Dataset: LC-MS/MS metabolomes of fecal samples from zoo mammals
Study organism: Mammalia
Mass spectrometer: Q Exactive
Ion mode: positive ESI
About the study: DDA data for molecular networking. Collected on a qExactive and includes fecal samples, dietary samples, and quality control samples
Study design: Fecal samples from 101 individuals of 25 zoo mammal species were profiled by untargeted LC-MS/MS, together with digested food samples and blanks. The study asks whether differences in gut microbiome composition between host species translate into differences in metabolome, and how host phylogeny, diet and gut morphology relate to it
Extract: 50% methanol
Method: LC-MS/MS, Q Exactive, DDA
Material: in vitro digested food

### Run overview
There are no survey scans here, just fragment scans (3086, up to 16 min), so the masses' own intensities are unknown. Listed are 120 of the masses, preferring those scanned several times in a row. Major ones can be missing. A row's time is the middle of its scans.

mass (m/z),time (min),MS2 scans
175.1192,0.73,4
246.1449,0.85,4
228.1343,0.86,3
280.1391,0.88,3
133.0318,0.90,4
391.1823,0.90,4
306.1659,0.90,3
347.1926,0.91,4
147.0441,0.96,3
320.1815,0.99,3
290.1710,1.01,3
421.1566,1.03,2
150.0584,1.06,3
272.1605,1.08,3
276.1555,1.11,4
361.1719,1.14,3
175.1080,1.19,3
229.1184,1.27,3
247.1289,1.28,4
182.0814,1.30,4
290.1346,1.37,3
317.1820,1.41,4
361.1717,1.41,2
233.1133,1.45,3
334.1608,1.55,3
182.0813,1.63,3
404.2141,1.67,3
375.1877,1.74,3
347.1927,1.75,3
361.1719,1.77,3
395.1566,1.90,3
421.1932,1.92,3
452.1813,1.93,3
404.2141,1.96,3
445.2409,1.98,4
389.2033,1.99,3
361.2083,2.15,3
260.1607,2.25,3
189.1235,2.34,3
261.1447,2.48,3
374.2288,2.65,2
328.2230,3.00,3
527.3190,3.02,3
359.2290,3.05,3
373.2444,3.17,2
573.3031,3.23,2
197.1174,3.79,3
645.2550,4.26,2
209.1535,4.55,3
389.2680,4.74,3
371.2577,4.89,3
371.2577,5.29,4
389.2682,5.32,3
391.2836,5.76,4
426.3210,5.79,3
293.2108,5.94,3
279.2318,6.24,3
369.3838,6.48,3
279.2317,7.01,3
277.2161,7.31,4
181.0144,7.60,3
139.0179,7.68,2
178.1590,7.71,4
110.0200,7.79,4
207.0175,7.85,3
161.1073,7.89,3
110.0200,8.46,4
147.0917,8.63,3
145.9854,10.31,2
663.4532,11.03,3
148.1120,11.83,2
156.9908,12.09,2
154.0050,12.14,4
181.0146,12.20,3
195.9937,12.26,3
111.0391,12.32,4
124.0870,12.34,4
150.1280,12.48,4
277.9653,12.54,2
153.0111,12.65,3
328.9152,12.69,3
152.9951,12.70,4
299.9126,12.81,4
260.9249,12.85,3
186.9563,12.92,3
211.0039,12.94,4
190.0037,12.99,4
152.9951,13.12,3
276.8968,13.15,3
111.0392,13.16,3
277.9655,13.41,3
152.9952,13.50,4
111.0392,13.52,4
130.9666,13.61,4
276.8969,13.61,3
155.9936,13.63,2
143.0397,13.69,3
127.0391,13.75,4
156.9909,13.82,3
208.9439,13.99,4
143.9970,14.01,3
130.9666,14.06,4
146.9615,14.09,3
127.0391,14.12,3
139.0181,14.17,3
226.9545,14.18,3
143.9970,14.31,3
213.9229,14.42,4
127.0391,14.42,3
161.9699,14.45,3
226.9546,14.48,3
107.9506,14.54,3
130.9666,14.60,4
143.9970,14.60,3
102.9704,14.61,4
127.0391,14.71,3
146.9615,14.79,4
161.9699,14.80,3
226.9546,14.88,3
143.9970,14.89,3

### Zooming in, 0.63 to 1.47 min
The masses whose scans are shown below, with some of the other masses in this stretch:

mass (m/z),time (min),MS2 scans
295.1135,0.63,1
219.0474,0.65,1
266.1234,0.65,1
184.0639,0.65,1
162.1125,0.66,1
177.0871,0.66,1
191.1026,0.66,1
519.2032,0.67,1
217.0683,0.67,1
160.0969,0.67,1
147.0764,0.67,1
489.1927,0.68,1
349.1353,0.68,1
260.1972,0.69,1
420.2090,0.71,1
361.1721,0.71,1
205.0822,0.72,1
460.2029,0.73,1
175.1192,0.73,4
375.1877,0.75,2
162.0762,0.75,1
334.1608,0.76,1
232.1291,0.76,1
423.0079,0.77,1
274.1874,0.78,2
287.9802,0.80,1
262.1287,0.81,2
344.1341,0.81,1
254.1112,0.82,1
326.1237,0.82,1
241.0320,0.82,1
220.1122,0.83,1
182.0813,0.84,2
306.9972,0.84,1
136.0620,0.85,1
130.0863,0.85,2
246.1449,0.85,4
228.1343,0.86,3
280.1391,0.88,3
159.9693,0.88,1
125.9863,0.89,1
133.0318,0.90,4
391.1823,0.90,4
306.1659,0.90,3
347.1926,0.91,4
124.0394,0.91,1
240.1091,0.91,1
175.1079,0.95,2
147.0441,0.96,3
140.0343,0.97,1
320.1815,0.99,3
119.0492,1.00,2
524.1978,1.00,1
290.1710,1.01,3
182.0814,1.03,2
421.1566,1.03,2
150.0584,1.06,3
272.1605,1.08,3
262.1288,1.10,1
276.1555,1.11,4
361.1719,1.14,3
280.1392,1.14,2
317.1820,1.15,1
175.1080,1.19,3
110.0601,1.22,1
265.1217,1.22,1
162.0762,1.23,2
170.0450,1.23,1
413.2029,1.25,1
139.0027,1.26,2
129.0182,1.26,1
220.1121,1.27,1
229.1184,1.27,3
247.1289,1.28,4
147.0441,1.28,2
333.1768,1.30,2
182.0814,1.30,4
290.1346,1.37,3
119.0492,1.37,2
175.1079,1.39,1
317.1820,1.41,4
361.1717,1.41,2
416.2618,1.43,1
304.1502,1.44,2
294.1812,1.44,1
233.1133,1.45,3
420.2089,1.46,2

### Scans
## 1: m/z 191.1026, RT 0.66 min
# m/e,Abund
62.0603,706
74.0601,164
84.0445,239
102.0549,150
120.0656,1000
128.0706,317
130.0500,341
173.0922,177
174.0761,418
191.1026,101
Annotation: Likely formula C7H14N2O4 ([M+H]+, ion C7H15N2O4+). Class: Carboxylic acids and derivatives.
Peak formulas, by exact mass:
  m/z 62.0603 C2H8NO+
  m/z 74.0601 C3H8NO+
  m/z 84.0445 C4H6NO+
  m/z 102.0549 C4H8NO2+
  m/z 120.0656 C4H10NO3+
  m/z 128.0706 C6H10NO2+
  m/z 130.0500 C5H8NO3+
  m/z 173.0922 C7H13N2O3+
  m/z 174.0761 C7H12NO4+
  m/z 191.1026 precursor

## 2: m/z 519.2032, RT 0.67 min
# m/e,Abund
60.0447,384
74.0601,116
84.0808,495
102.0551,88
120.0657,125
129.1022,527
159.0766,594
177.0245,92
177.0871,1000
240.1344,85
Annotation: Fragments with one fitting formula: 159.0766 C6H11N2O3+, 129.1022 C6H13N2O+, 120.0657 C4H10NO3+, 102.0551 C4H8NO2+, 84.0808 C5H10N+, 74.0601 C3H8NO+, 60.0447 C2H6NO+. Commonly read as 84.0808 (lysine or pipecolate immonium), though other structures fit.

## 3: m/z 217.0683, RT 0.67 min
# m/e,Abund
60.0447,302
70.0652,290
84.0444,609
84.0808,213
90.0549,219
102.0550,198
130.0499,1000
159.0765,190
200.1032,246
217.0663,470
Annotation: Fragments with one fitting formula: 159.0765 C6H11N2O3+, 84.0444 C4H6NO+, 70.0652 C4H8N+, 60.0447 C2H6NO+. Commonly read as 84.0444 (glutamate or glutamine fragment), 70.0652 (proline immonium), though other structures fit.

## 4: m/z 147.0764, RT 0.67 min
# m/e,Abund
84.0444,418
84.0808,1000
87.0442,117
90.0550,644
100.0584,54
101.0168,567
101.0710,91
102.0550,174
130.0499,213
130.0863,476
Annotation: Likely formula C5H10N2O3 ([M+H]+, ion C5H11N2O3+).

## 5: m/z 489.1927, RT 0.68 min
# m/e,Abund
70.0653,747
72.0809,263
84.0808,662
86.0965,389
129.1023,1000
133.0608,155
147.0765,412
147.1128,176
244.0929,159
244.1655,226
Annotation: Fragments with one fitting formula: 147.1128 C6H15N2O2+, 147.0765 C5H11N2O3+, 129.1023 C6H13N2O+, 86.0965 C5H12N+, 84.0808 C5H10N+, 72.0809 C4H10N+, 70.0653 C4H8N+. Commonly read as 86.0965 (leucine or isoleucine immonium), 84.0808 (lysine or pipecolate immonium), 70.0653 (proline immonium), though other structures fit.

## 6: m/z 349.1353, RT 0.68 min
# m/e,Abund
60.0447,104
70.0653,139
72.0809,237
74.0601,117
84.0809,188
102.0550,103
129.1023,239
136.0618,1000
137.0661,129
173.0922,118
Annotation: Ion formula C12H21N4O8+; adduct and structure open. A better scan would help confirm this.
Peak formulas, by exact mass:
  m/z 60.0447 C2H6NO+
  m/z 70.0653 C4H8N+
  m/z 72.0809 C4H10N+
  m/z 74.0601 C3H8NO+
  m/z 84.0809 C5H10N+
  m/z 102.0550 C4H8NO2+
  m/z 129.1023 C6H13N2O+
  m/z 173.0922 C7H13N2O3+

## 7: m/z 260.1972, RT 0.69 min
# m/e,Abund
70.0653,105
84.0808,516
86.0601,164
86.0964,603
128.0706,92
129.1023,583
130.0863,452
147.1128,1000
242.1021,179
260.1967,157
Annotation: Likely formula C12H25N3O3 ([M+H]+, ion C12H26N3O3+). Class: Carboxylic acids and derivatives.
Peak formulas, by exact mass:
  m/z 70.0653 C4H8N+
  m/z 84.0808 C5H10N+
  m/z 86.0601 C4H8NO+
  m/z 86.0964 C5H12N+
  m/z 128.0706 C6H10NO2+
  m/z 129.1023 C6H13N2O+
  m/z 130.0863 C6H12NO2+
  m/z 147.1128 C6H15N2O2+
  m/z 260.1967 precursor
Structure candidates for C12H25N3O3 [M+H]+, most likely first:
  isoleucyl-lysine, CCC(C)C(N)C(=O)NC(CCCCN)C(=O)O: 20%
  leucyllysine, CC(C)CC(N)C(=O)NC(CCCCN)C(=O)O: 12%
  other: 68%

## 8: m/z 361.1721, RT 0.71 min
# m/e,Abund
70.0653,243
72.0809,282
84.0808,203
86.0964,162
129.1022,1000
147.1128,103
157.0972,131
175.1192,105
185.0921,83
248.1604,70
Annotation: Likely formula C14H24N4O7 ([M+H]+, ion C14H25N4O7+). Class: Polypeptides.
Peak formulas, by exact mass:
  m/z 70.0653 C4H8N+
  m/z 72.0809 C4H10N+
  m/z 84.0808 C5H10N+
  m/z 86.0964 C5H12N+
  m/z 129.1022 C6H13N2O+
  m/z 147.1128 C6H15N2O2+
  m/z 157.0972 C7H13N2O2+
  m/z 175.1192 C6H15N4O2+
  m/z 185.0921 C8H13N2O3+
  m/z 248.1604 C10H22N3O4+

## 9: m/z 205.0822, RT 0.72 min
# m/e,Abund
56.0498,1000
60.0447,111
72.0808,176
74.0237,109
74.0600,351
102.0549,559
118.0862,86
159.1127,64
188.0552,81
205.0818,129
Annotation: Likely formula C7H12N2O5 ([M+H]+, ion C7H13N2O5+).
Peak formulas, by exact mass:
  m/z 56.0498 C3H6N+
  m/z 60.0447 C2H6NO+
  m/z 72.0808 C4H10N+
  m/z 74.0237 C2H4NO2+
  m/z 74.0600 C3H8NO+
  m/z 102.0549 C4H8NO2+
  m/z 118.0862 C5H12NO2+
  m/z 188.0552 C7H10NO5+
  m/z 205.0818 precursor

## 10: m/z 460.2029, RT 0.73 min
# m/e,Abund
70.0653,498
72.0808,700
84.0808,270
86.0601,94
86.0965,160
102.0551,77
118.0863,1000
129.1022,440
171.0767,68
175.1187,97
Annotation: Fragments with one fitting formula: 171.0767 C7H11N2O3+, 129.1022 C6H13N2O+, 118.0863 C5H12NO2+, 102.0551 C4H8NO2+, 86.0965 C5H12N+, 86.0601 C4H8NO+, 84.0808 C5H10N+, 72.0808 C4H10N+, 70.0653 C4H8N+. Commonly read as 86.0965 (leucine or isoleucine immonium), 84.0808 (lysine or pipecolate immonium), 70.0653 (proline immonium), though other structures fit.

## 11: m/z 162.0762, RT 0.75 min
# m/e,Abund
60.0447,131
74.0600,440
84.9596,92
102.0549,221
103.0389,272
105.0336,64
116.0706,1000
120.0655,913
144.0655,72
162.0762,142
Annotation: Ion formula C6H12NO4+; adduct and structure open. Possibly formed in the source.
Peak formulas, by exact mass:
  m/z 60.0447 C2H6NO+
  m/z 74.0600 C3H8NO+
  m/z 102.0549 C4H8NO2+
  m/z 103.0389 C4H7O3+
  m/z 116.0706 C5H10NO2+
  m/z 120.0655 C4H10NO3+
  m/z 144.0655 C6H10NO3+
  m/z 162.0762 precursor

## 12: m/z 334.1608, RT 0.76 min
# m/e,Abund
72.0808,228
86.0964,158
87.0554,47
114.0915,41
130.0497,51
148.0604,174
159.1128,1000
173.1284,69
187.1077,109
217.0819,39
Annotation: Tentatively Ser-Val-Glu, CC(C)C(NC(=O)C(N)CO)C(=O)NC(CCC(=O)O)C(=O)O or a related isomer (C13H23N3O7, [M+H]+).
Peak formulas, by exact mass:
  m/z 72.0808 C4H10N+
  m/z 86.0964 C5H12N+
  m/z 87.0554 C3H7N2O+
  m/z 114.0915 C6H12NO+
  m/z 130.0497 C5H8NO3+
  m/z 148.0604 C5H10NO4+
  m/z 159.1128 C7H15N2O2+
  m/z 173.1284 C8H17N2O2+
  m/z 187.1077 C8H15N2O3+

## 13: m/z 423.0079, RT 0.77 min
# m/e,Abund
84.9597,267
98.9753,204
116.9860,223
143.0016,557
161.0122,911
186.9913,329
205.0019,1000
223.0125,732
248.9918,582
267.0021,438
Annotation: Likely metal adduct ion.

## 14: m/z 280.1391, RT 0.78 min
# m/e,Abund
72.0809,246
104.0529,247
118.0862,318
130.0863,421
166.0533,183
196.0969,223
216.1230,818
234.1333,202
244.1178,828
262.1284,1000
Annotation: Likely formula C11H21NO7 ([M+H]+, ion C11H22NO7+). Class: Carboxylic acids and derivatives.
Peak formulas, by exact mass:
  m/z 72.0809 C4H10N+
  m/z 118.0862 C5H12NO2+
  m/z 130.0863 C6H12NO2+
  m/z 196.0969 C10H14NO3+
  m/z 216.1230 C10H18NO4+
  m/z 234.1333 C10H20NO5+
  m/z 244.1178 C11H18NO5+
  m/z 262.1284 C11H20NO6+
Structure candidates for C11H21NO7 [M+H]+, most likely first:
  N-(1-Deoxy-1-fructosyl)valine, CC(C)C(NCC1(O)OC(CO)C(O)C1O)C(=O)O: 15%
  CC(C)C(NCC(=O)C(O)C(O)C(O)CO)C(=O)O: 8%
  N-(1-deoxy-fructopyranos-1-yl)-valine betaine, CC(C)C(NCC1(O)OCC(O)C(O)C1O)C(=O)O: 7%
  other: 70%

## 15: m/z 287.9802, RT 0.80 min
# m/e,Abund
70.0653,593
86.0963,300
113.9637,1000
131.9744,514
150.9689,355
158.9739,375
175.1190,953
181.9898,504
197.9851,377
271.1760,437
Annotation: Probably not a sample metabolite as such: iron adduct ion, FeC8H10NO7+.

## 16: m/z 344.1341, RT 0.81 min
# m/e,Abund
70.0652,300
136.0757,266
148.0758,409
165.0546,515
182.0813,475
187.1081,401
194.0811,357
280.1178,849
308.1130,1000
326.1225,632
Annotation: Likely N-Fructosyl tyrosine, O=C(O)C(Cc1ccc(O)cc1)NCC1(O)OC(CO)C(O)C1O or a close isomer (C15H21NO8, [M+H]+). Class: Carboxylic acids and derivatives.
Peak formulas, by exact mass:
  m/z 70.0652 C4H8N+
  m/z 136.0757 C8H10NO+
  m/z 148.0758 C9H10NO+
  m/z 165.0546 C9H9O3+
  m/z 182.0813 C9H12NO3+
  m/z 194.0811 C10H12NO3+
  m/z 280.1178 C14H18NO5+
  m/z 308.1130 C15H18NO6+
  m/z 326.1225 C15H20NO7+
Structure candidates for C15H21NO8 [M+H]+, most likely first:
  N-Fructosyl tyrosine, O=C(O)C(Cc1ccc(O)cc1)NCC1(O)OC(CO)C(O)C1O: 26%
  N-(1-deoxy-fructopyranos-1-yl)-tyrosine betaine, O=C(O)C(Cc1ccc(O)cc1)NCC1(O)OCC(O)C(O)C1O: 15%
  O=C(O)C(Cc1ccc(O)cc1)NCC(=O)C(O)C(O)C(O)CO: 3%
  other: 56%

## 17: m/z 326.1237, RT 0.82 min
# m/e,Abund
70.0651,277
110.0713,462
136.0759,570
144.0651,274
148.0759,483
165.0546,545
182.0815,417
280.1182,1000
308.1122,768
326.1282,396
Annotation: Appears at about the same time as scan 16, and the two masses fit one molecule, C15H21NO8, as [M+H]+ there and [M+H-H2O]+ here. The ion is then C15H20NO7+.
Peak formulas, by exact mass:
  m/z 70.0651 C4H8N+
  m/z 136.0759 C8H10NO+
  m/z 144.0651 C6H10NO3+
  m/z 148.0759 C9H10NO+
  m/z 165.0546 C9H9O3+
  m/z 182.0815 C9H12NO3+
  m/z 280.1182 C14H18NO5+
  m/z 308.1122 C15H18NO6+

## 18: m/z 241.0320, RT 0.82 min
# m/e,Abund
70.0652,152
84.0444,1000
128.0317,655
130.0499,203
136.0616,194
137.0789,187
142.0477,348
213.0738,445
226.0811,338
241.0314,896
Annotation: Unassigned.

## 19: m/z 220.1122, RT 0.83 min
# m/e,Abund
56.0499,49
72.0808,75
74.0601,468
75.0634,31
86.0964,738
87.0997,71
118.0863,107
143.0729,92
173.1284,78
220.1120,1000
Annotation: Ion formula C16H14N+; adduct and structure open.

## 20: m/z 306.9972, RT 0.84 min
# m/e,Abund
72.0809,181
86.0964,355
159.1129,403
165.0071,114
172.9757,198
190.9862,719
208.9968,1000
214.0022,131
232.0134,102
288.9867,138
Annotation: Losses from the precursor: H2O to 288.9867. Fragments with one fitting formula: 86.0964 C5H12N+, 72.0809 C4H10N+. Commonly read as 86.0964 (leucine or isoleucine immonium), though other structures fit.

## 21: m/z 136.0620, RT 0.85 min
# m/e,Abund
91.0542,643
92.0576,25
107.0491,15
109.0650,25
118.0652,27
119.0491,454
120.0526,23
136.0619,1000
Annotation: Ion formula C5H6N5+; adduct and structure open.

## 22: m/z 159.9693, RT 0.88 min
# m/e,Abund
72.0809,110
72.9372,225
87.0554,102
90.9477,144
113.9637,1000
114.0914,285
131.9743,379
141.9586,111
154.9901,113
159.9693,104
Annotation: Likely inorganic or metal-containing ion.

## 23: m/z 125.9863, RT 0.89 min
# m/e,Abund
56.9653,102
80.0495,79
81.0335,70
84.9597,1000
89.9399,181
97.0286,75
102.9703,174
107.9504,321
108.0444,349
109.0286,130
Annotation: Probably not a sample metabolite as such: calcium adduct ion, CaC3H4NO2+.

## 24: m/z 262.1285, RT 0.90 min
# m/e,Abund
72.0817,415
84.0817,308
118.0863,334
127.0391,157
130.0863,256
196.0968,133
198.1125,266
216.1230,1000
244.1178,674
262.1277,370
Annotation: Appears at about the same time as scan 14, and together they fit one molecule, C11H21NO7, as [M+H]+ there and [M+H-H2O]+ here. That would make the ion C11H20NO6+.
Peak formulas, by exact mass:
  m/z 72.0817 C4H10N+
  m/z 84.0817 C5H10N+
  m/z 118.0863 C5H12NO2+
  m/z 127.0391 C6H7O3+
  m/z 130.0863 C6H12NO2+
  m/z 196.0968 C10H14NO3+
  m/z 198.1125 C10H16NO3+
  m/z 216.1230 C10H18NO4+
  m/z 244.1178 C11H18NO5+
  m/z 262.1277 precursor

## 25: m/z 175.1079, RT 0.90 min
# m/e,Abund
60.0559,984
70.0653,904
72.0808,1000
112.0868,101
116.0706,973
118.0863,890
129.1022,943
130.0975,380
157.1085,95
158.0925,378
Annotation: Tentatively Gly-Val, CC(C)C(NC(=O)CN)C(=O)O or a related isomer (C7H14N2O3, [M+H]+). Class: Carboxylic acids and derivatives.
Peak formulas, by exact mass:
  m/z 70.0653 C4H8N+
  m/z 72.0808 C4H10N+
  m/z 116.0706 C5H10NO2+
  m/z 118.0863 C5H12NO2+
  m/z 129.1022 C6H13N2O+

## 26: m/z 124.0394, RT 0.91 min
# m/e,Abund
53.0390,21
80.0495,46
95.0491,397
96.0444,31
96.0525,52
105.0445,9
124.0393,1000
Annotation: Ion formula C6H6NO2+; adduct and structure open.

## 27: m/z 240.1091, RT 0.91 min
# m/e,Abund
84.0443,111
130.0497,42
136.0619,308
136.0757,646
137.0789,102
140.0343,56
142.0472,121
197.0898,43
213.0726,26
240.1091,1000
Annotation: Tentative formulas, best first: C9H14N5O3+, score 0.69. If right, neutral C9H13N5O3, [M+H]+. Under C9H14N5O3+: peaks explained: 140.0343 C6H6NO3+, 136.0619 C5H6N5+, 130.0497 C5H8NO3+, 84.0443 C4H6NO+.

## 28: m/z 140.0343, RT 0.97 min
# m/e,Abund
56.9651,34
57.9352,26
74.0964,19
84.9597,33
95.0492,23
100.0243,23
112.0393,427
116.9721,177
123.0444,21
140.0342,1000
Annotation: Likely formula C6H5NO3 ([M+H]+, ion C6H6NO3+).
Peak formulas, by exact mass:
  m/z 112.0393 C5H6NO2+
  m/z 140.0342 precursor
Structure candidates for C6H5NO3 [M+H]+, most likely first:
  3-hydroxypicolinic acid, O=C(O)c1ncccc1O: 23%
  (1-oxidopyridin-1-ium-2-yl) formate, O=COc1cccc[n+]1[O-]: 3%
  other: 74%

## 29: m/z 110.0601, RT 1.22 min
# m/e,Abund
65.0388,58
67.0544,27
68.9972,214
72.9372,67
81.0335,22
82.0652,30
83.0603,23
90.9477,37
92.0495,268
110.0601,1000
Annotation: Likely formula C6H7NO ([M+H]+, ion C6H8NO+).
Peak formulas, by exact mass:
  m/z 65.0388 C5H5+
  m/z 67.0544 C5H7+
  m/z 81.0335 C5H5O+
  m/z 82.0652 C5H8N+
  m/z 92.0495 C6H6N+
  m/z 110.0601 precursor

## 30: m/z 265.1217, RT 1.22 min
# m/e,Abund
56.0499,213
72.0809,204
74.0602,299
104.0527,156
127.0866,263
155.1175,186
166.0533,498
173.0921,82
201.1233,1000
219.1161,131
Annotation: Likely formula C10H20N2O4S ([M+H]+, ion C10H21N2O4S+). Class: Carboxylic acids and derivatives.
Peak formulas, by exact mass:
  m/z 56.0499 C3H6N+
  m/z 72.0809 C4H10N+
  m/z 74.0602 C3H8NO+
  m/z 104.0527 C4H10NS+
  m/z 127.0866 C6H11N2O+
  m/z 155.1175 C8H15N2O+
  m/z 166.0533 C5H12NO3S+
  m/z 173.0921 C7H13N2O3+
  m/z 201.1233 C9H17N2O3+
  m/z 219.1161 C9H19N2O2S+
Structure candidates for C10H20N2O4S [M+H]+, most likely first:
  CC(C)C(NC(=O)C(N)CCS(C)=O)C(=O)O (in silico): 8%
  CC(C)C(N)C(=O)NC(CC[S+](C)[O-])C(=O)O: 3%
  other: 89%

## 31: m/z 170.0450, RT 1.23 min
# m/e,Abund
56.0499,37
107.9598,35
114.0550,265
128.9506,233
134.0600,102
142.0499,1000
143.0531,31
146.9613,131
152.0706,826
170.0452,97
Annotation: Ion formula C7H8NO4+; adduct and structure open. Another ion of the same compound would help confirm this.

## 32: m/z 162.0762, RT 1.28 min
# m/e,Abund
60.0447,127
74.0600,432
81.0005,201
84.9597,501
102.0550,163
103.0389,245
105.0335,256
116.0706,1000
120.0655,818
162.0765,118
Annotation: Likely formula C6H11NO4 ([M+H]+, ion C6H12NO4+).
Peak formulas, by exact mass:
  m/z 60.0447 C2H6NO+
  m/z 74.0600 C3H8NO+
  m/z 102.0550 C4H8NO2+
  m/z 103.0389 C4H7O3+
  m/z 116.0706 C5H10NO2+
  m/z 120.0655 C4H10NO3+
  m/z 162.0765 precursor
Structure candidates for C6H11NO4 [M+H]+, most likely first:
  N-acetyl-threonine, CC(=O)NC(C(=O)O)C(C)O: 34%
  3-acetamido-2-hydroxybutanoic acid, CC(=O)NC(C)C(O)C(=O)O: 4%
  other: 62%

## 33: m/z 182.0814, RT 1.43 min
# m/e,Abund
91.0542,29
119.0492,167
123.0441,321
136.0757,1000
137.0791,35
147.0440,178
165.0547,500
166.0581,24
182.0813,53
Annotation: C9H11NO3, seen as [M+H]+. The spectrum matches Tyrosine, NC(Cc1ccc(O)cc1)C(=O)O (MSI level 2). Compound class: Organic acids and derivatives / Carboxylic acids and derivatives.
Peak formulas, by exact mass:
  m/z 91.0542 C7H7+
  m/z 119.0492 C8H7O+
  m/z 123.0441 C7H7O2+
  m/z 136.0757 C8H10NO+
  m/z 147.0440 C9H7O2+
  m/z 165.0547 C9H9O3+
  m/z 182.0813 precursor

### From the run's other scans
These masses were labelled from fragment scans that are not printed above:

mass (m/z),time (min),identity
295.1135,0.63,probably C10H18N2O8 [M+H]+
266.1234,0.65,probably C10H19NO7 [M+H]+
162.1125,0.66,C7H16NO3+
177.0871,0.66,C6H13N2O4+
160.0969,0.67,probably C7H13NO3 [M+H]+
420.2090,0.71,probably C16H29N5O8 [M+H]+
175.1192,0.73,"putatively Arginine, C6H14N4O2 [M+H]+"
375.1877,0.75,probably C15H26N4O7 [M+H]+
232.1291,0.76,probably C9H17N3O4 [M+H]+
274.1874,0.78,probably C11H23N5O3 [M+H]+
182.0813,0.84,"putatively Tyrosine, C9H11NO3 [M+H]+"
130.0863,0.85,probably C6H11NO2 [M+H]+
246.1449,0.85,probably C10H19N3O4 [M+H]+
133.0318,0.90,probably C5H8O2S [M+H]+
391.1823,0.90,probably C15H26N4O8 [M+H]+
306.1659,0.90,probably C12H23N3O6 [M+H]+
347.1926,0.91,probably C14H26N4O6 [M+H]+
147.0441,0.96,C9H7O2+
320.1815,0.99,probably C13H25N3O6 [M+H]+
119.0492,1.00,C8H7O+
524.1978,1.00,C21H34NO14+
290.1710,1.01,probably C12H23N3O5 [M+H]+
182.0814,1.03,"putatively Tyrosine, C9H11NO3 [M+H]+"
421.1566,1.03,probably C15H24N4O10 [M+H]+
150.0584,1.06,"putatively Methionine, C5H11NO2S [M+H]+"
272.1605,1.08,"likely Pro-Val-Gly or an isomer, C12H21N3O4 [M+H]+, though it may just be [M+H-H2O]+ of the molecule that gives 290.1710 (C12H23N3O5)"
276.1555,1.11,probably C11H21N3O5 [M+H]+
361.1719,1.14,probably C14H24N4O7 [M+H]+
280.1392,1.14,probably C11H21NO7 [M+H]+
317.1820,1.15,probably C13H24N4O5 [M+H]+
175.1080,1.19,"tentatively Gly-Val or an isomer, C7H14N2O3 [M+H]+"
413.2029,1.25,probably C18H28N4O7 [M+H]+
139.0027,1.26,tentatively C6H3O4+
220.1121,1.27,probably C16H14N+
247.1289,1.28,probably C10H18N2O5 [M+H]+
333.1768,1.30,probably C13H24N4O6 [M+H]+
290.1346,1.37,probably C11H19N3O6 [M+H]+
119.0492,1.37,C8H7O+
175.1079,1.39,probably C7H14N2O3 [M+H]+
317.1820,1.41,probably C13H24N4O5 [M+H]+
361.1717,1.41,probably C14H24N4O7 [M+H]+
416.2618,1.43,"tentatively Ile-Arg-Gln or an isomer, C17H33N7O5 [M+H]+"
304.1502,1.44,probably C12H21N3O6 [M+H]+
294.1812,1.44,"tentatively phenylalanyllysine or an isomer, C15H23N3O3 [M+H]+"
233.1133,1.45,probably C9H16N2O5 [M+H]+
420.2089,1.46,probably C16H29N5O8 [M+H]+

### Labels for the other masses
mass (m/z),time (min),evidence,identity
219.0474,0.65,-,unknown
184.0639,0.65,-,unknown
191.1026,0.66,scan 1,probably C7H14N2O4 [M+H]+
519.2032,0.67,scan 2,unknown
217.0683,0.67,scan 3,unknown
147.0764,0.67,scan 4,probably C5H10N2O3 [M+H]+
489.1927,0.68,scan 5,unknown
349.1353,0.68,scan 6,probably C12H21N4O8+
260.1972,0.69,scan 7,probably C12H25N3O3 [M+H]+
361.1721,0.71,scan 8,probably C14H24N4O7 [M+H]+
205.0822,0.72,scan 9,probably C7H12N2O5 [M+H]+
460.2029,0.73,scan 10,unknown
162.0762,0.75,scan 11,C6H12NO4+
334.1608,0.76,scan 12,"tentatively Ser-Val-Glu or an isomer, C13H23N3O7 [M+H]+"
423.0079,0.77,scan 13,probably a metal adduct ion
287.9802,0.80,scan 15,probably an iron adduct ion
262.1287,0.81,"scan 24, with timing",probably [M+H-H2O]+ of the molecule that gives 280.1391 (C11H21NO7)
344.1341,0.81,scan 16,"likely N-Fructosyl tyrosine or an isomer, C15H21NO8 [M+H]+"
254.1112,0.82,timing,probably [M+Na]+ of the molecule that gives 232.1291 (C9H17N3O4)
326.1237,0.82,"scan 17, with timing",probably [M+H-H2O]+ of the molecule that gives 344.1341 (likely N-Fructosyl tyrosine or an isomer)
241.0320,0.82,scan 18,unknown
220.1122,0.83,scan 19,probably C16H14N+
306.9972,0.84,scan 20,unknown
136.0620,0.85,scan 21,probably C5H6N5+
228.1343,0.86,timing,probably [M+H-H2O]+ of the molecule that gives 246.1449 (C10H19N3O4)
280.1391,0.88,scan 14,probably C11H21NO7 [M+H]+
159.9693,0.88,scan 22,probably an inorganic or metal-containing ion
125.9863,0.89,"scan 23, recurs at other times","probably a calcium adduct ion (perhaps background, or a peak's tail)"
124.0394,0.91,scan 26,probably C6H6NO2+
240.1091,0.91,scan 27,unknown
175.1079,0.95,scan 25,"tentatively Gly-Val or an isomer, C7H14N2O3 [M+H]+"
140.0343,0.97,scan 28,probably C6H5NO3 [M+H]+
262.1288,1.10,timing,probably [M+H-H2O]+ of the molecule that gives 280.1392 (C11H21NO7)
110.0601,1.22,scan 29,probably C6H7NO [M+H]+
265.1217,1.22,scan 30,probably C10H20N2O4S [M+H]+
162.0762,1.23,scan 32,probably C6H11NO4 [M+H]+
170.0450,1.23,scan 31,probably C7H8NO4+
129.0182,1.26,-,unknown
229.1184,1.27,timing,probably [M+H-H2O]+ of the molecule that gives 247.1289 (C10H18N2O5)
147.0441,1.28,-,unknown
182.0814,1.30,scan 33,"putatively Tyrosine, C9H11NO3 [M+H]+"

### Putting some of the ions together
- At 0.76 min, 2 masses probably come from one molecule, C9H17N3O4: 232.1291 [M+H]+ and 254.1112 [M+Na]+.
- At 0.81 min, 2 masses probably come from one molecule, likely N-Fructosyl tyrosine or an isomer (C15H21NO8): 344.1341 [M+H]+ and 326.1237 [M+H-H2O]+.
- At 0.85 min, 2 masses probably come from one molecule, C10H19N3O4: 246.1449 [M+H]+ and 228.1343 [M+H-H2O]+.
- At 0.88 min, 2 masses probably come from one molecule, C11H21NO7: 280.1391 [M+H]+ and 262.1287 [M+H-H2O]+.
- At 1.14 min, 2 masses probably come from one molecule, C11H21NO7: 280.1392 [M+H]+ and 262.1288 [M+H-H2O]+.
- At 1.28 min, 2 masses probably come from one molecule, C10H18N2O5: 247.1289 [M+H]+ and 229.1184 [M+H-H2O]+.